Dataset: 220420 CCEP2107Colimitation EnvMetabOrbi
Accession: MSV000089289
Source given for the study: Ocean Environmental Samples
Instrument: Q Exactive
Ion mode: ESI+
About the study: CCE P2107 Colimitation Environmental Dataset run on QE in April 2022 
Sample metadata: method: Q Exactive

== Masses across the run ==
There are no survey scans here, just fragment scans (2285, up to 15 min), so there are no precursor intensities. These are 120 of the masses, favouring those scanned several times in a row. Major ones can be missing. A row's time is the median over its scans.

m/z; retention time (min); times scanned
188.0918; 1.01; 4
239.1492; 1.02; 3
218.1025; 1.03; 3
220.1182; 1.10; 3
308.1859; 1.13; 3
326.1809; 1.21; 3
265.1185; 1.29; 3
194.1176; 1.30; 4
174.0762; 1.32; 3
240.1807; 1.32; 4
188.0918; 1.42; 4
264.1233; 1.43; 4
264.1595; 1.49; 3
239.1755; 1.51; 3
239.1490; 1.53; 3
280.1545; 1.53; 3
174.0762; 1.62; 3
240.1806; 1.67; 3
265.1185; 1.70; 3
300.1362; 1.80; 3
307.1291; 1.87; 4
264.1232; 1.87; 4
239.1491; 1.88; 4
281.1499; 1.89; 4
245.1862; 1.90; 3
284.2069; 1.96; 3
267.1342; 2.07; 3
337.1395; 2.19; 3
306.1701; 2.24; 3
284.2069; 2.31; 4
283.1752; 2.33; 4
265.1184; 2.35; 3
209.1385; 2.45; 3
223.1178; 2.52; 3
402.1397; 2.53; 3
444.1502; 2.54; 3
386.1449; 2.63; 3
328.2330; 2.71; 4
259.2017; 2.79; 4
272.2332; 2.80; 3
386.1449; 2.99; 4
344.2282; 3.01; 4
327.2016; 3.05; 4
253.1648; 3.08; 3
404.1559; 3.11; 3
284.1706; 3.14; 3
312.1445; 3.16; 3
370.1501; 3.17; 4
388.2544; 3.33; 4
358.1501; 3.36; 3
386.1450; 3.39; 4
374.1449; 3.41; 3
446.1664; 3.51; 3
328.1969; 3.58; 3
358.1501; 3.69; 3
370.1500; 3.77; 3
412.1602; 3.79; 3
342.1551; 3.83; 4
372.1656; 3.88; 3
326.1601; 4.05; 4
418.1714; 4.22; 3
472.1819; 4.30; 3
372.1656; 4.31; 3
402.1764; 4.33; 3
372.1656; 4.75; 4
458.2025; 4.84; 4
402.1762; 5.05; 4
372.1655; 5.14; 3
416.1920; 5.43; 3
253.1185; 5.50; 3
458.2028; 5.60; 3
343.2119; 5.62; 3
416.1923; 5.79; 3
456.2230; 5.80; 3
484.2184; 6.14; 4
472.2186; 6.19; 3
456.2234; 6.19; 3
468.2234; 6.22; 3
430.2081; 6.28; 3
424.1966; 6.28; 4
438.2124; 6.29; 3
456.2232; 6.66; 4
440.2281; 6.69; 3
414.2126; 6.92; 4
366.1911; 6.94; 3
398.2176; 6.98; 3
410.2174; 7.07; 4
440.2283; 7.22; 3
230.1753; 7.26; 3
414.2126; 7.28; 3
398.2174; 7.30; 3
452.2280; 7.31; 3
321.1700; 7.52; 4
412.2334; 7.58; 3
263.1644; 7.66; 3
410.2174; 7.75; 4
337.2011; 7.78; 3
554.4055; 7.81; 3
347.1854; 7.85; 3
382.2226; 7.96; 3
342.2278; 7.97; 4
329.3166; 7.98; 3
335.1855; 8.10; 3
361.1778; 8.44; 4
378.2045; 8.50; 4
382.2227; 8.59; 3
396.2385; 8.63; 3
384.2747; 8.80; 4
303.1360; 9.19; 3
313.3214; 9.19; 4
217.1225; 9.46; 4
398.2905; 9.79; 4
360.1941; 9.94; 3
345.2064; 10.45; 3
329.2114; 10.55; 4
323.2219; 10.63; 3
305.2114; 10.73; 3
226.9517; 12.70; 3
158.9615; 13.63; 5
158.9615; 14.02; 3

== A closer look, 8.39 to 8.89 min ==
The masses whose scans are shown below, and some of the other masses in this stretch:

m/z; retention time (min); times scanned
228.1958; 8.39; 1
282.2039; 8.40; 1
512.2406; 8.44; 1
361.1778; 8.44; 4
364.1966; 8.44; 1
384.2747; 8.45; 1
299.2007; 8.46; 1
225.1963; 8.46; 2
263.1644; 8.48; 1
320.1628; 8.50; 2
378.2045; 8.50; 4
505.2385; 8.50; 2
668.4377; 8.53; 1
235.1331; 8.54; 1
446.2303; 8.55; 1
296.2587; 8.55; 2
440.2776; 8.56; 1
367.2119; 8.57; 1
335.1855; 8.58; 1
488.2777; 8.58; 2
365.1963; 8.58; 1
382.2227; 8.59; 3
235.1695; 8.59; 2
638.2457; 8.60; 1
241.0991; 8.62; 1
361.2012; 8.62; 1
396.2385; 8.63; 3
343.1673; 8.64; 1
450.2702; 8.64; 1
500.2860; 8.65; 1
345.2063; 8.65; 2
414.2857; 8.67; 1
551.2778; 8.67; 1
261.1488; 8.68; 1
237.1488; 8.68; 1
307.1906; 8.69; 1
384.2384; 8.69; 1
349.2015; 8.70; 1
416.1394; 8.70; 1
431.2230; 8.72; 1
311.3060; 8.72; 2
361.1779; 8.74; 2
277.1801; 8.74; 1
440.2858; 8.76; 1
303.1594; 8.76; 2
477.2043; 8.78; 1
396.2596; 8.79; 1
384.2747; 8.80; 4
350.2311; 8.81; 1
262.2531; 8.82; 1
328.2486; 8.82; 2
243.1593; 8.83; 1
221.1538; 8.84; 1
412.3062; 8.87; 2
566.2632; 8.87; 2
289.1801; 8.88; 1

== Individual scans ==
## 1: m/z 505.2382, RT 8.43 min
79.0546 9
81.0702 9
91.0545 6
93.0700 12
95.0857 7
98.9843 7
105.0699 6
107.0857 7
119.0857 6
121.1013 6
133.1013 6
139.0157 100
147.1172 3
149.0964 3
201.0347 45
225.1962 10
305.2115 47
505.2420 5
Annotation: Fragments with one fitting formula: 121.1013 C9H13+, 119.0857 C9H11+, 107.0857 C8H11+, 105.0699 C8H9+, 95.0857 C7H11+, 93.0700 C7H9+, 91.0545 C7H7+, 81.0702 C6H9+, 79.0546 C6H7+.

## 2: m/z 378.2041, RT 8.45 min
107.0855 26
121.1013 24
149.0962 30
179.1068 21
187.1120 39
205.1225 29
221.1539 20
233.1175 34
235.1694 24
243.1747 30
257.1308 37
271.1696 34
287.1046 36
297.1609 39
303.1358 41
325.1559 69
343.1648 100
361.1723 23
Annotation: Tentative composition C18H33ClNO5+. Confidence 0.76.
Fragment ions: 107.0855: C8H11+ | 121.1013: C9H13+ | 149.0962: C10H13O+ | 179.1068: C11H15O2+ | 187.1120: C13H15O+ | 205.1225: C13H17O2+ | 235.1694: C15H23O2+ | 243.1747: C17H23O+ | 257.1308: C14H22ClO2+ | 303.1358: C15H24ClO4+ (loss of C3H9NO)

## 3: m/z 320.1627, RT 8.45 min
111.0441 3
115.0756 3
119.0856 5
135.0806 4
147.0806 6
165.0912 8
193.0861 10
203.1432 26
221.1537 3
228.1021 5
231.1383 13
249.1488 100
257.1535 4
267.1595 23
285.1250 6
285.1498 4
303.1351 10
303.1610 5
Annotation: Tentative composition C15H27ClNO4+. Confidence 0.75.
Fragment ions: 119.0856: C9H11+ | 147.0806: C10H11O+ | 165.0912: C10H13O2+ | 203.1432: C14H19O+ | 285.1250: C15H22ClO3+ (loss of H2O + NH3)

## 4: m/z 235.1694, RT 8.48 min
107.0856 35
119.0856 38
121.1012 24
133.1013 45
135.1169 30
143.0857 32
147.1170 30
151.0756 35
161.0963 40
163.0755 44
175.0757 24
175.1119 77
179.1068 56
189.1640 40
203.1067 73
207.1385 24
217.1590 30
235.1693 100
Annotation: Ion formula C15H23O2+; adduct and structure open. Confidence 1.00.
Fragment ions: 107.0856: C8H11+ | 119.0856: C9H11+ | 121.1012: C9H13+ | 135.1169: C10H15+ | 147.1170: C11H15+ (loss of C4H8O2) | 151.0756: C9H11O2+ (loss of C6H12) | 161.0963: C11H13O+ (loss of C4H10O) | 163.0755: C10H11O2+ (loss of C5H12) | 175.1119: C12H15O+ (loss of C3H8O) | 179.1068: C11H15O2+ (loss of C4H8) | 189.1640: C14H21+ (loss of CH2O2) | 207.1385: C13H19O2+ (loss of C2H4) | 217.1590: C15H21O+ (loss of H2O) | 235.1693: C15H23O2+ precursor

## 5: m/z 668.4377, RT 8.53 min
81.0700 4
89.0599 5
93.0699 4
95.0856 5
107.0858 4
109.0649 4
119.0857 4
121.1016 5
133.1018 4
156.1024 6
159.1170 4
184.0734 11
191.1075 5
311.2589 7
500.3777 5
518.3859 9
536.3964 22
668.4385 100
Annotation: Precursor loses C5H8O4 to 536.3964. Fragments with one fitting formula: 159.1170 C12H15+, 156.1024 C8H14NO2+, 121.1016 C9H13+, 119.0857 C9H11+, 109.0649 C7H9O+, 107.0858 C8H11+, 95.0856 C7H11+, 93.0699 C7H9+, 89.0599 C4H9O2+, 81.0700 C6H9+. Often a marker: 89.0599 (polyethylene glycol unit); isomers are possible.

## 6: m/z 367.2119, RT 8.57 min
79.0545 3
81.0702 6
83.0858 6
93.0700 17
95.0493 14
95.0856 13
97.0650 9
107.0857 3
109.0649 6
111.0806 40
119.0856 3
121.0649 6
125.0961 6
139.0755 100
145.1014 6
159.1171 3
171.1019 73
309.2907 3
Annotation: C20H31O6+; most likely C20H30O6 as [M+H]+. No structure assigned. Confidence 0.88.
Fragment ions: 81.0702: C6H9+ | 83.0858: C6H11+ | 93.0700: C7H9+ | 95.0493: C6H7O+ | 95.0856: C7H11+ | 97.0650: C6H9O+ | 109.0649: C7H9O+ | 111.0806: C7H11O+ | 121.0649: C8H9O+ | 125.0961: C8H13O+ | 139.0755: C8H11O2+ | 145.1014: C11H13+ | 171.1019: C9H15O3+

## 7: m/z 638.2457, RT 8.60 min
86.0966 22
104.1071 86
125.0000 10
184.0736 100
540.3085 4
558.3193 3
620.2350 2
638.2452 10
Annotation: Fragments with one fitting formula: 104.1071 C5H14NO+, 86.0966 C5H12N+. Often a marker: 104.1071 (choline); isomers are possible.

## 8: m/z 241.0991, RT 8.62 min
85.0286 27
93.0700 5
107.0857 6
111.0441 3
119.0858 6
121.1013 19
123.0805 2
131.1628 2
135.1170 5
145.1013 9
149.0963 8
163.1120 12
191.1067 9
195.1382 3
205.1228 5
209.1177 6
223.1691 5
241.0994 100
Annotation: Precursor loses HCl to 205.1228. Fragments with one fitting formula: 163.1120 C11H15O+, 149.0963 C10H13O+, 145.1013 C11H13+, 135.1170 C10H15+, 123.0805 C8H11O+, 121.1013 C9H13+, 119.0858 C9H11+, 111.0441 C6H7O2+, 107.0857 C8H11+, 93.0700 C7H9+, 85.0286 C4H5O2+. Candidate ion formulas, none certain: C13H18ClO2+ 0.35; C12H18O3P+ 0.28.

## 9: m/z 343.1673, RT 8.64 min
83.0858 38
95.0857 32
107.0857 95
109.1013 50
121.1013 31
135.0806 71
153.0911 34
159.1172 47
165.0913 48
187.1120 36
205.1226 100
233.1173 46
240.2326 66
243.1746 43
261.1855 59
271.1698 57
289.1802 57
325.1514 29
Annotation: Fragments with one fitting formula: 165.0913 C10H13O2+, 159.1172 C12H15+, 153.0911 C9H13O2+, 135.0806 C9H11O+, 121.1013 C9H13+, 109.1013 C8H13+, 107.0857 C8H11+, 95.0857 C7H11+, 83.0858 C6H11+. Candidate ion formulas, none certain: C17H28O5P+ 0.29.

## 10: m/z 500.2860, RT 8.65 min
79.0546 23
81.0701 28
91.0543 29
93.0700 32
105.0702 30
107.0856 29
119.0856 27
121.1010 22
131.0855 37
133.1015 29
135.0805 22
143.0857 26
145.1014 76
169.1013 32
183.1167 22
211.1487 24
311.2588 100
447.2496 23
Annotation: C25H42NO9+; most likely C25H38O9 as [M+NH4]+. No structure assigned. Confidence 0.96.
Fragment ions: 79.0546: C6H7+ | 81.0701: C6H9+ | 91.0543: C7H7+ | 93.0700: C7H9+ | 105.0702: C8H9+ | 107.0856: C8H11+ | 119.0856: C9H11+ | 121.1010: C9H13+ | 131.0855: C10H11+ | 135.0805: C9H11O+ | 143.0857: C11H11+ | 145.1014: C11H13+ | 169.1013: C13H13+ | 183.1167: C14H15+ | 211.1487: C16H19+ | 311.2588: C19H35O3+

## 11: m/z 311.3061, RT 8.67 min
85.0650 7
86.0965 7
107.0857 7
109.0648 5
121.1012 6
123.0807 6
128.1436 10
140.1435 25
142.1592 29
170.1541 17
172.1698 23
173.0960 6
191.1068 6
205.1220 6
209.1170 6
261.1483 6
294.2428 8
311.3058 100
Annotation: C19H39N2O+; most likely C19H38N2O as [M+H]+. No structure assigned. A better scan would help confirm this. Confidence 0.78.
Fragment ions: 85.0650: C5H9O+ | 86.0965: C5H12N+ | 107.0857: C8H11+ | 109.0648: C7H9O+ | 121.1012: C9H13+ | 123.0807: C8H11O+ | 128.1436: C8H18N+ | 140.1435: C9H18N+ | 142.1592: C9H20N+ | 170.1541: C10H20NO+ | 172.1698: C10H22NO+ | 311.3058: C19H39N2O+ precursor

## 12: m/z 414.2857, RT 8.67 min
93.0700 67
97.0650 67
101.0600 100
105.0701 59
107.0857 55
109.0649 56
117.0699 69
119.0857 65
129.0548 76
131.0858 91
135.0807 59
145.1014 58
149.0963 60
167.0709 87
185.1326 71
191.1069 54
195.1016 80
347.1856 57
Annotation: C22H40NO6+; most likely C22H36O6 as [M+NH4]+. No structure assigned. Confidence 0.89.
Fragment ions: 93.0700: C7H9+ | 97.0650: C6H9O+ | 101.0600: C5H9O2+ | 105.0701: C8H9+ | 107.0857: C8H11+ | 109.0649: C7H9O+ | 117.0699: C9H9+ | 119.0857: C9H11+ | 129.0548: C6H9O3+ | 131.0858: C10H11+ | 135.0807: C9H11O+ | 145.1014: C11H13+ | 149.0963: C10H13O+ | 167.0709: C9H11O3+ | 185.1326: C14H17+ | 191.1069: C12H15O2+ | 195.1016: C11H15O3+

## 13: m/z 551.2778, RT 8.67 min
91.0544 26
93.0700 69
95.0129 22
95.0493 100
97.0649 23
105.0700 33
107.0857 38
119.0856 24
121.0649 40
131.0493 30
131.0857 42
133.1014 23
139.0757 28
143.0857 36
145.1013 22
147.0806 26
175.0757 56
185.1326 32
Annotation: Fragments with one fitting formula: 145.1013 C11H13+, 143.0857 C11H11+, 139.0757 C8H11O2+, 131.0857 C10H11+, 121.0649 C8H9O+, 119.0856 C9H11+, 107.0857 C8H11+, 105.0700 C8H9+, 97.0649 C6H9O+, 95.0493 C6H7O+, 95.0129 C5H3O2+, 93.0700 C7H9+, 91.0544 C7H7+. Often a marker: 91.0544 (benzyl or tropylium); isomers are possible. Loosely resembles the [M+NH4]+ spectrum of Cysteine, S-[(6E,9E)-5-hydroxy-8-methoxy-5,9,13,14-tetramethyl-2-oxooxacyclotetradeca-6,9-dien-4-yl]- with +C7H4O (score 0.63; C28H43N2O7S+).

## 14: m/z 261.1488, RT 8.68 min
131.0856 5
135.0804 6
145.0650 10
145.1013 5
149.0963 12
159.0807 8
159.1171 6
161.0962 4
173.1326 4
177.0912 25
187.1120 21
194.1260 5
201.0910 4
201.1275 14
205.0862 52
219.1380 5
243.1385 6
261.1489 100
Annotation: Ion formula C16H21O3+; adduct and structure open. Confidence 1.00.
Fragment ions: 131.0856: C10H11+ | 135.0804: C9H11O+ | 145.0650: C10H9O+ | 145.1013: C11H13+ | 149.0963: C10H13O+ | 159.0807: C11H11O+ | 159.1171: C12H15+ | 161.0962: C11H13O+ | 173.1326: C13H17+ (loss of C3H4O3) | 177.0912: C11H13O2+ (loss of C5H8O) | 187.1120: C13H15O+ (loss of C3H6O2) | 201.0910: C13H13O2+ (loss of C3H8O) | 201.1275: C14H17O+ (loss of C2H4O2) | 205.0862: C12H13O3+ (loss of C4H8) | 219.1380: C14H19O2+ (loss of C2H2O) | 243.1385: C16H19O2+ (loss of H2O) | 261.1489: C16H21O3+ precursor

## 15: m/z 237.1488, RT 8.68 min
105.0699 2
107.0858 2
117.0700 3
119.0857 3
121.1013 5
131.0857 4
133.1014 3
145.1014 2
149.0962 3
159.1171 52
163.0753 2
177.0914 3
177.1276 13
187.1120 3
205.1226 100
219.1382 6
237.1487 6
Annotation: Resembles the [M+H]+ spectrum of Methyl jasmonate (CCC=CCC1C(=O)CCC1CC(=O)OC, m/z 225.1485); the precursor differs by +C. That gives C14H20O3 ([M+H]+). The scaffold is a hypothesis.
Fragment ions: 105.0699: C8H9+ | 107.0858: C8H11+ | 117.0700: C9H9+ | 119.0857: C9H11+ | 121.1013: C9H13+ | 131.0857: C10H11+ | 145.1014: C11H13+ (loss of C3H8O3) | 149.0962: C10H13O+ (loss of C4H8O2) | 159.1171: C12H15+ (loss of C2H6O3) | 163.0753: C10H11O2+ (loss of C4H10O) | 177.0914: C11H13O2+ (loss of C3H8O) | 177.1276: C12H17O+ (loss of C2H4O2) | 187.1120: C13H15O+ | 205.1226: C13H17O2+ (loss of CH4O) | 219.1382: C14H19O2+ (loss of H2O) | 237.1487: C14H21O3+ precursor

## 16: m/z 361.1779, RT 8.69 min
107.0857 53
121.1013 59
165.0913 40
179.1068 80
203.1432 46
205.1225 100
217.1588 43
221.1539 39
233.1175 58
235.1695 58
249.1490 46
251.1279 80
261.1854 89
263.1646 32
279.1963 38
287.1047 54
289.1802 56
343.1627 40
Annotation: Tentative composition C18H30ClO5+. This ion alone may not settle the call. Confidence 0.71.
Fragment ions: 107.0857: C8H11+ | 121.1013: C9H13+ | 165.0913: C10H13O2+ | 179.1068: C11H15O2+ | 217.1588: C15H21O+ | 221.1539: C14H21O2+ | 235.1695: C15H23O2+ | 249.1490: C15H21O3+ | 261.1854: C17H25O2+ | 263.1646: C16H23O3+ | 279.1963: C17H27O3+ (loss of CH3ClO2) | 287.1047: C14H20ClO4+ (loss of C4H10O) | 289.1802: C18H25O3+

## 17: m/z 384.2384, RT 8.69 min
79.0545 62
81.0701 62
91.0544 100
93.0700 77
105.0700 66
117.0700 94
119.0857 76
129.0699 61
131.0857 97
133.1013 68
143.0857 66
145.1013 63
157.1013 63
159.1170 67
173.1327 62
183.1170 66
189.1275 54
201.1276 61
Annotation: C20H34NO6+; most likely C20H30O6 as [M+NH4]+. No structure assigned. Confidence 0.98.
Fragment ions: 79.0545: C6H7+ | 81.0701: C6H9+ | 91.0544: C7H7+ | 93.0700: C7H9+ | 105.0700: C8H9+ | 117.0700: C9H9+ | 119.0857: C9H11+ | 129.0699: C10H9+ | 131.0857: C10H11+ | 143.0857: C11H11+ | 145.1013: C11H13+ | 157.1013: C12H13+ | 159.1170: C12H15+ | 173.1327: C13H17+ | 183.1170: C14H15+ | 189.1275: C13H17O+ | 201.1276: C14H17O+

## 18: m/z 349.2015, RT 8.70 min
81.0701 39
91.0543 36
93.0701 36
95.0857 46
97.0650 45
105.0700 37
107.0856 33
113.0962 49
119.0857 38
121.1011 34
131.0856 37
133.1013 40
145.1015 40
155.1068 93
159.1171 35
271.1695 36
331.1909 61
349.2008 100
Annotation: Ion formula C20H29O5+; adduct and structure open. Confidence 1.00.
Fragment ions: 81.0701: C6H9+ | 91.0543: C7H7+ | 93.0701: C7H9+ | 95.0857: C7H11+ | 97.0650: C6H9O+ | 105.0700: C8H9+ | 107.0856: C8H11+ | 113.0962: C7H13O+ | 119.0857: C9H11+ | 121.1011: C9H13+ | 131.0856: C10H11+ | 145.1015: C11H13+ | 155.1068: C9H15O2+ | 159.1171: C12H15+ | 271.1695: C18H23O2+ (loss of C2H6O3) | 331.1909: C20H27O4+ (loss of H2O) | 349.2008: C20H29O5+ precursor

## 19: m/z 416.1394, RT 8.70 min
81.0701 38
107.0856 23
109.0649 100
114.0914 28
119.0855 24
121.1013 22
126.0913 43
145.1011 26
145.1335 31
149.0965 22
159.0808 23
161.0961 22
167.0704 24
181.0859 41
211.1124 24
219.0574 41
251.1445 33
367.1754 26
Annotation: C20H28Cl2NO4+; most likely C20H27Cl2NO4 as [M+H]+. No structure assigned. Confidence 0.81.
Fragment ions: 81.0701: C6H9+ | 107.0856: C8H11+ | 109.0649: C7H9O+ | 114.0914: C6H12NO+ | 119.0855: C9H11+ | 121.1013: C9H13+ | 126.0913: C7H12NO+ | 145.1011: C11H13+ | 149.0965: C10H13O+ | 159.0808: C11H11O+ | 161.0961: C11H13O+ | 167.0704: C9H11O3+ | 181.0859: C10H13O3+ | 211.1124: C15H15O+ | 219.0574: C13H12ClO+ | 251.1445: C15H22ClN+•

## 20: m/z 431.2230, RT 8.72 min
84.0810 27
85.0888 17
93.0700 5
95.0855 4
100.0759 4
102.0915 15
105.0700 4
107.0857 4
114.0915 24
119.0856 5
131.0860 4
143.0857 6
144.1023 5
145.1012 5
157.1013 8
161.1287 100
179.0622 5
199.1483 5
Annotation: Fragments with one fitting formula: 161.1287 C7H17N2O2+, 157.1013 C12H13+, 144.1023 C7H14NO2+, 143.0857 C11H11+, 119.0856 C9H11+, 114.0915 C6H12NO+, 102.0915 C5H12NO+, 93.0700 C7H9+, 84.0810 C5H10N+. Often a marker: 84.0810 (lysine or pipecolate immonium); isomers are possible. Candidate ion formulas, none certain: C22H37Cl2N2O2+ 0.09.

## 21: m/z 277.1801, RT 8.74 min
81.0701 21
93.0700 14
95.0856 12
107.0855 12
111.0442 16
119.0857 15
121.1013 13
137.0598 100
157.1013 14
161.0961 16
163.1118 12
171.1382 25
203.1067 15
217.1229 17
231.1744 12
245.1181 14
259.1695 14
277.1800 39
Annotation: Ion formula C17H25O3+; adduct and structure open. Confidence 0.99.
Fragment ions: 81.0701: C6H9+ | 93.0700: C7H9+ | 95.0856: C7H11+ | 107.0855: C8H11+ | 111.0442: C6H7O2+ | 119.0857: C9H11+ | 121.1013: C9H13+ | 137.0598: C8H9O2+ | 157.1013: C12H13+ | 161.0961: C11H13O+ | 163.1118: C11H15O+ | 171.1382: C10H19O2+ | 203.1067: C13H15O2+ (loss of C4H10O) | 217.1229: C14H17O2+ (loss of C3H8O) | 231.1744: C16H23O+ (loss of CH2O2) | 259.1695: C17H23O2+ (loss of H2O) | 277.1800: C17H25O3+ precursor

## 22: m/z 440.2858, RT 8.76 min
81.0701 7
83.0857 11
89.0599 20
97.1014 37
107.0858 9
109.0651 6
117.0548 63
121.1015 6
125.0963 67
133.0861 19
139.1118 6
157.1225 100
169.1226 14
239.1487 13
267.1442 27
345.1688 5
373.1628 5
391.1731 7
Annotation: C20H42NO9+; most likely C20H38O9 as [M+NH4]+. No structure assigned. Confidence 0.99.
Fragment ions: 81.0701: C6H9+ | 83.0857: C6H11+ | 89.0599: C4H9O2+ | 97.1014: C7H13+ | 107.0858: C8H11+ | 109.0651: C7H9O+ | 117.0548: C5H9O3+ | 121.1015: C9H13+ | 125.0963: C8H13O+ | 139.1118: C9H15O+ | 157.1225: C9H17O2+ | 169.1226: C10H17O2+ | 239.1487: C10H23O6+ | 267.1442: C11H23O7+

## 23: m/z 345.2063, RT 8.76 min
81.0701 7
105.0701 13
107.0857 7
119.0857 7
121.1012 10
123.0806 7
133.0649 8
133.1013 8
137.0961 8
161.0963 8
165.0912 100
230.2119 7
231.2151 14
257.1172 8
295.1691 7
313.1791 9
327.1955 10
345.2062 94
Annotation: Ion formula C21H29O4+; adduct and structure open. Confidence 1.00.
Fragment ions: 81.0701: C6H9+ | 105.0701: C8H9+ | 107.0857: C8H11+ | 119.0857: C9H11+ | 121.1012: C9H13+ | 123.0806: C8H11O+ | 133.0649: C9H9O+ | 137.0961: C9H13O+ | 161.0963: C11H13O+ | 165.0912: C10H13O2+ | 257.1172: C16H17O3+ (loss of C5H12O) | 295.1691: C20H23O2+ | 327.1955: C21H27O3+ (loss of H2O) | 345.2062: C21H29O4+ precursor

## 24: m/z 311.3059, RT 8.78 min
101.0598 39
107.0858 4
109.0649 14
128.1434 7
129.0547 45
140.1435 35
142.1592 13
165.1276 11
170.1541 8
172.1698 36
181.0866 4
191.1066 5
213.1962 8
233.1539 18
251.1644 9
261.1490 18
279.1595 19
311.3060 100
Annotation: Ion formula C19H39N2O+; adduct and structure open. A better scan would help confirm this.

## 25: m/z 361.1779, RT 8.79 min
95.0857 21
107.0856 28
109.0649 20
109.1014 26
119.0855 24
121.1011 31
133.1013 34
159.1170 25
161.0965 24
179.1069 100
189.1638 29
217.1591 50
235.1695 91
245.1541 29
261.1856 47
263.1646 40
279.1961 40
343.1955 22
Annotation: Candidate ion formulas, none certain: C17H30O6P+ 0.58; C22H26NaO3+ 0.09. If right, neutral C17H29O6P, [M+H]+. Assuming C17H30O6P+: fragments: 279.1961 C17H27O3+, 263.1646 C16H23O3+, 261.1856 C17H25O2+, 245.1541 C16H21O2+, 235.1695 C15H23O2+, 217.1591 C15H21O+, 189.1638 C14H21+, 179.1069 C11H15O2+, 161.0965 C11H13O+, 159.1170 C12H15+, 121.1011 C9H13+, 119.0855 C9H11+, 109.1014 C8H13+, 109.0649 C7H9O+, 107.0856 C8H11+, 95.0857 C7H11+.

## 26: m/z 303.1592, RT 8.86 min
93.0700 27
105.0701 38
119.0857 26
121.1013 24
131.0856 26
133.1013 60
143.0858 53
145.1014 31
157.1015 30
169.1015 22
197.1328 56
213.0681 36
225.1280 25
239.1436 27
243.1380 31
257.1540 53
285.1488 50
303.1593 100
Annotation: Ion formula C18H23O4+; adduct and structure open. Confidence 1.00.
Fragment ions: 93.0700: C7H9+ | 105.0701: C8H9+ | 119.0857: C9H11+ | 121.1013: C9H13+ | 131.0856: C10H11+ | 143.0858: C11H11+ | 145.1014: C11H13+ | 157.1015: C12H13+ | 169.1015: C13H13+ | 197.1328: C15H17+ | 225.1280: C16H17O+ (loss of C2H6O3) | 239.1436: C17H19O+ (loss of CH2O2 + H2O) | 243.1380: C16H19O2+ (loss of C2H4O2) | 257.1540: C17H21O2+ (loss of CH2O2) | 285.1488: C18H21O3+ (loss of H2O) | 303.1593: C18H23O4+ precursor

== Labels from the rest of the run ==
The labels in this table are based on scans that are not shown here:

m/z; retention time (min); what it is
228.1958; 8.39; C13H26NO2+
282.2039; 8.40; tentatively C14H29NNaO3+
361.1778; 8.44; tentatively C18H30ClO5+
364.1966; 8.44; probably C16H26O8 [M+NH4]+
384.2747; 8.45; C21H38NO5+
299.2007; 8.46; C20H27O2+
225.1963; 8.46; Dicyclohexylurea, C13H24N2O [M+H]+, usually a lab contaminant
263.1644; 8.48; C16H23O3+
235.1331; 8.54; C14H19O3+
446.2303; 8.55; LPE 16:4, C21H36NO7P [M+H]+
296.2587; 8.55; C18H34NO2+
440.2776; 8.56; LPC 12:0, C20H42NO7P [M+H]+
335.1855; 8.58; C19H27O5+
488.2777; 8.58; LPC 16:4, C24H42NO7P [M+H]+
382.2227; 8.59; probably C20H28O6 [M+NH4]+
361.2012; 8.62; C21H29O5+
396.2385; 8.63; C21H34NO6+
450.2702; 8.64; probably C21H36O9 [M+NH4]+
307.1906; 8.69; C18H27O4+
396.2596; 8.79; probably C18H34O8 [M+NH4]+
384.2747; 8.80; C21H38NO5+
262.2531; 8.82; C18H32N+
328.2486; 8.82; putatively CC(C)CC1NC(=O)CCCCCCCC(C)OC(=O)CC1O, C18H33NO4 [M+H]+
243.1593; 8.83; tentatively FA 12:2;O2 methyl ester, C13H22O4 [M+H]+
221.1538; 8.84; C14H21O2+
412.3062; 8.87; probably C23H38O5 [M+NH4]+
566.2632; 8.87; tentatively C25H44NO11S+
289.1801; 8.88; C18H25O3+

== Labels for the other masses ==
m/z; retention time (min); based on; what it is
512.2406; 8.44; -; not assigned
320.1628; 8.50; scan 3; tentatively C15H27ClNO4+
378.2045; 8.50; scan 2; tentatively C18H33ClNO5+
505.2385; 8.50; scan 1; not assigned
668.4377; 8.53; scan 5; not assigned
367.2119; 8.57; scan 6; probably C20H30O6 [M+H]+
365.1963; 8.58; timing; probably [M+H]+ of the molecule that gives 382.2227 (C20H28O6)
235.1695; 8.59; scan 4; C15H23O2+
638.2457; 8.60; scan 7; not assigned
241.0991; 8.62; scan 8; not assigned
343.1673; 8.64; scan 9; not assigned
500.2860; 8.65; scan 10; probably C25H38O9 [M+NH4]+
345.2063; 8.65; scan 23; C21H29O4+
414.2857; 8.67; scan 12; probably C22H36O6 [M+NH4]+
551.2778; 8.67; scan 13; not assigned
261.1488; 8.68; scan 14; C16H21O3+
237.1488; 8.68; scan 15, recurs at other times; probably C14H20O3 [M+H]+ (perhaps background, or a peak's tail)
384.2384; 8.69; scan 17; probably C20H30O6 [M+NH4]+
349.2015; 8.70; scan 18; C20H29O5+
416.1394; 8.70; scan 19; probably C20H27Cl2NO4 [M+H]+
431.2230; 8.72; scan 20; not assigned
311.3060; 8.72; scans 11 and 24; probably C19H38N2O [M+H]+
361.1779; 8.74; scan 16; tentatively C18H30ClO5+
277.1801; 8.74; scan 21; C17H25O3+
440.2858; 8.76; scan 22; probably C20H38O9 [M+NH4]+
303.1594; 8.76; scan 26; C18H23O4+
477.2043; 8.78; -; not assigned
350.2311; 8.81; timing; probably [M+Na]+ of the molecule that gives 328.2486 (putatively CC(C)CC1NC(=O)CCCCCCCC(C)OC(=O)CC1O)

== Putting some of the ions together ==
- At 8.59 min, 2 masses probably come from one molecule, C20H28O6: 382.2227 [M+NH4]+ and 365.1963 [M+H]+.
- At 8.82 min, 2 masses probably come from one molecule, putatively CC(C)CC1NC(=O)CCCCCCCC(C)OC(=O)CC1O (C18H33NO4): 328.2486 [M+H]+ and 350.2311 [M+Na]+.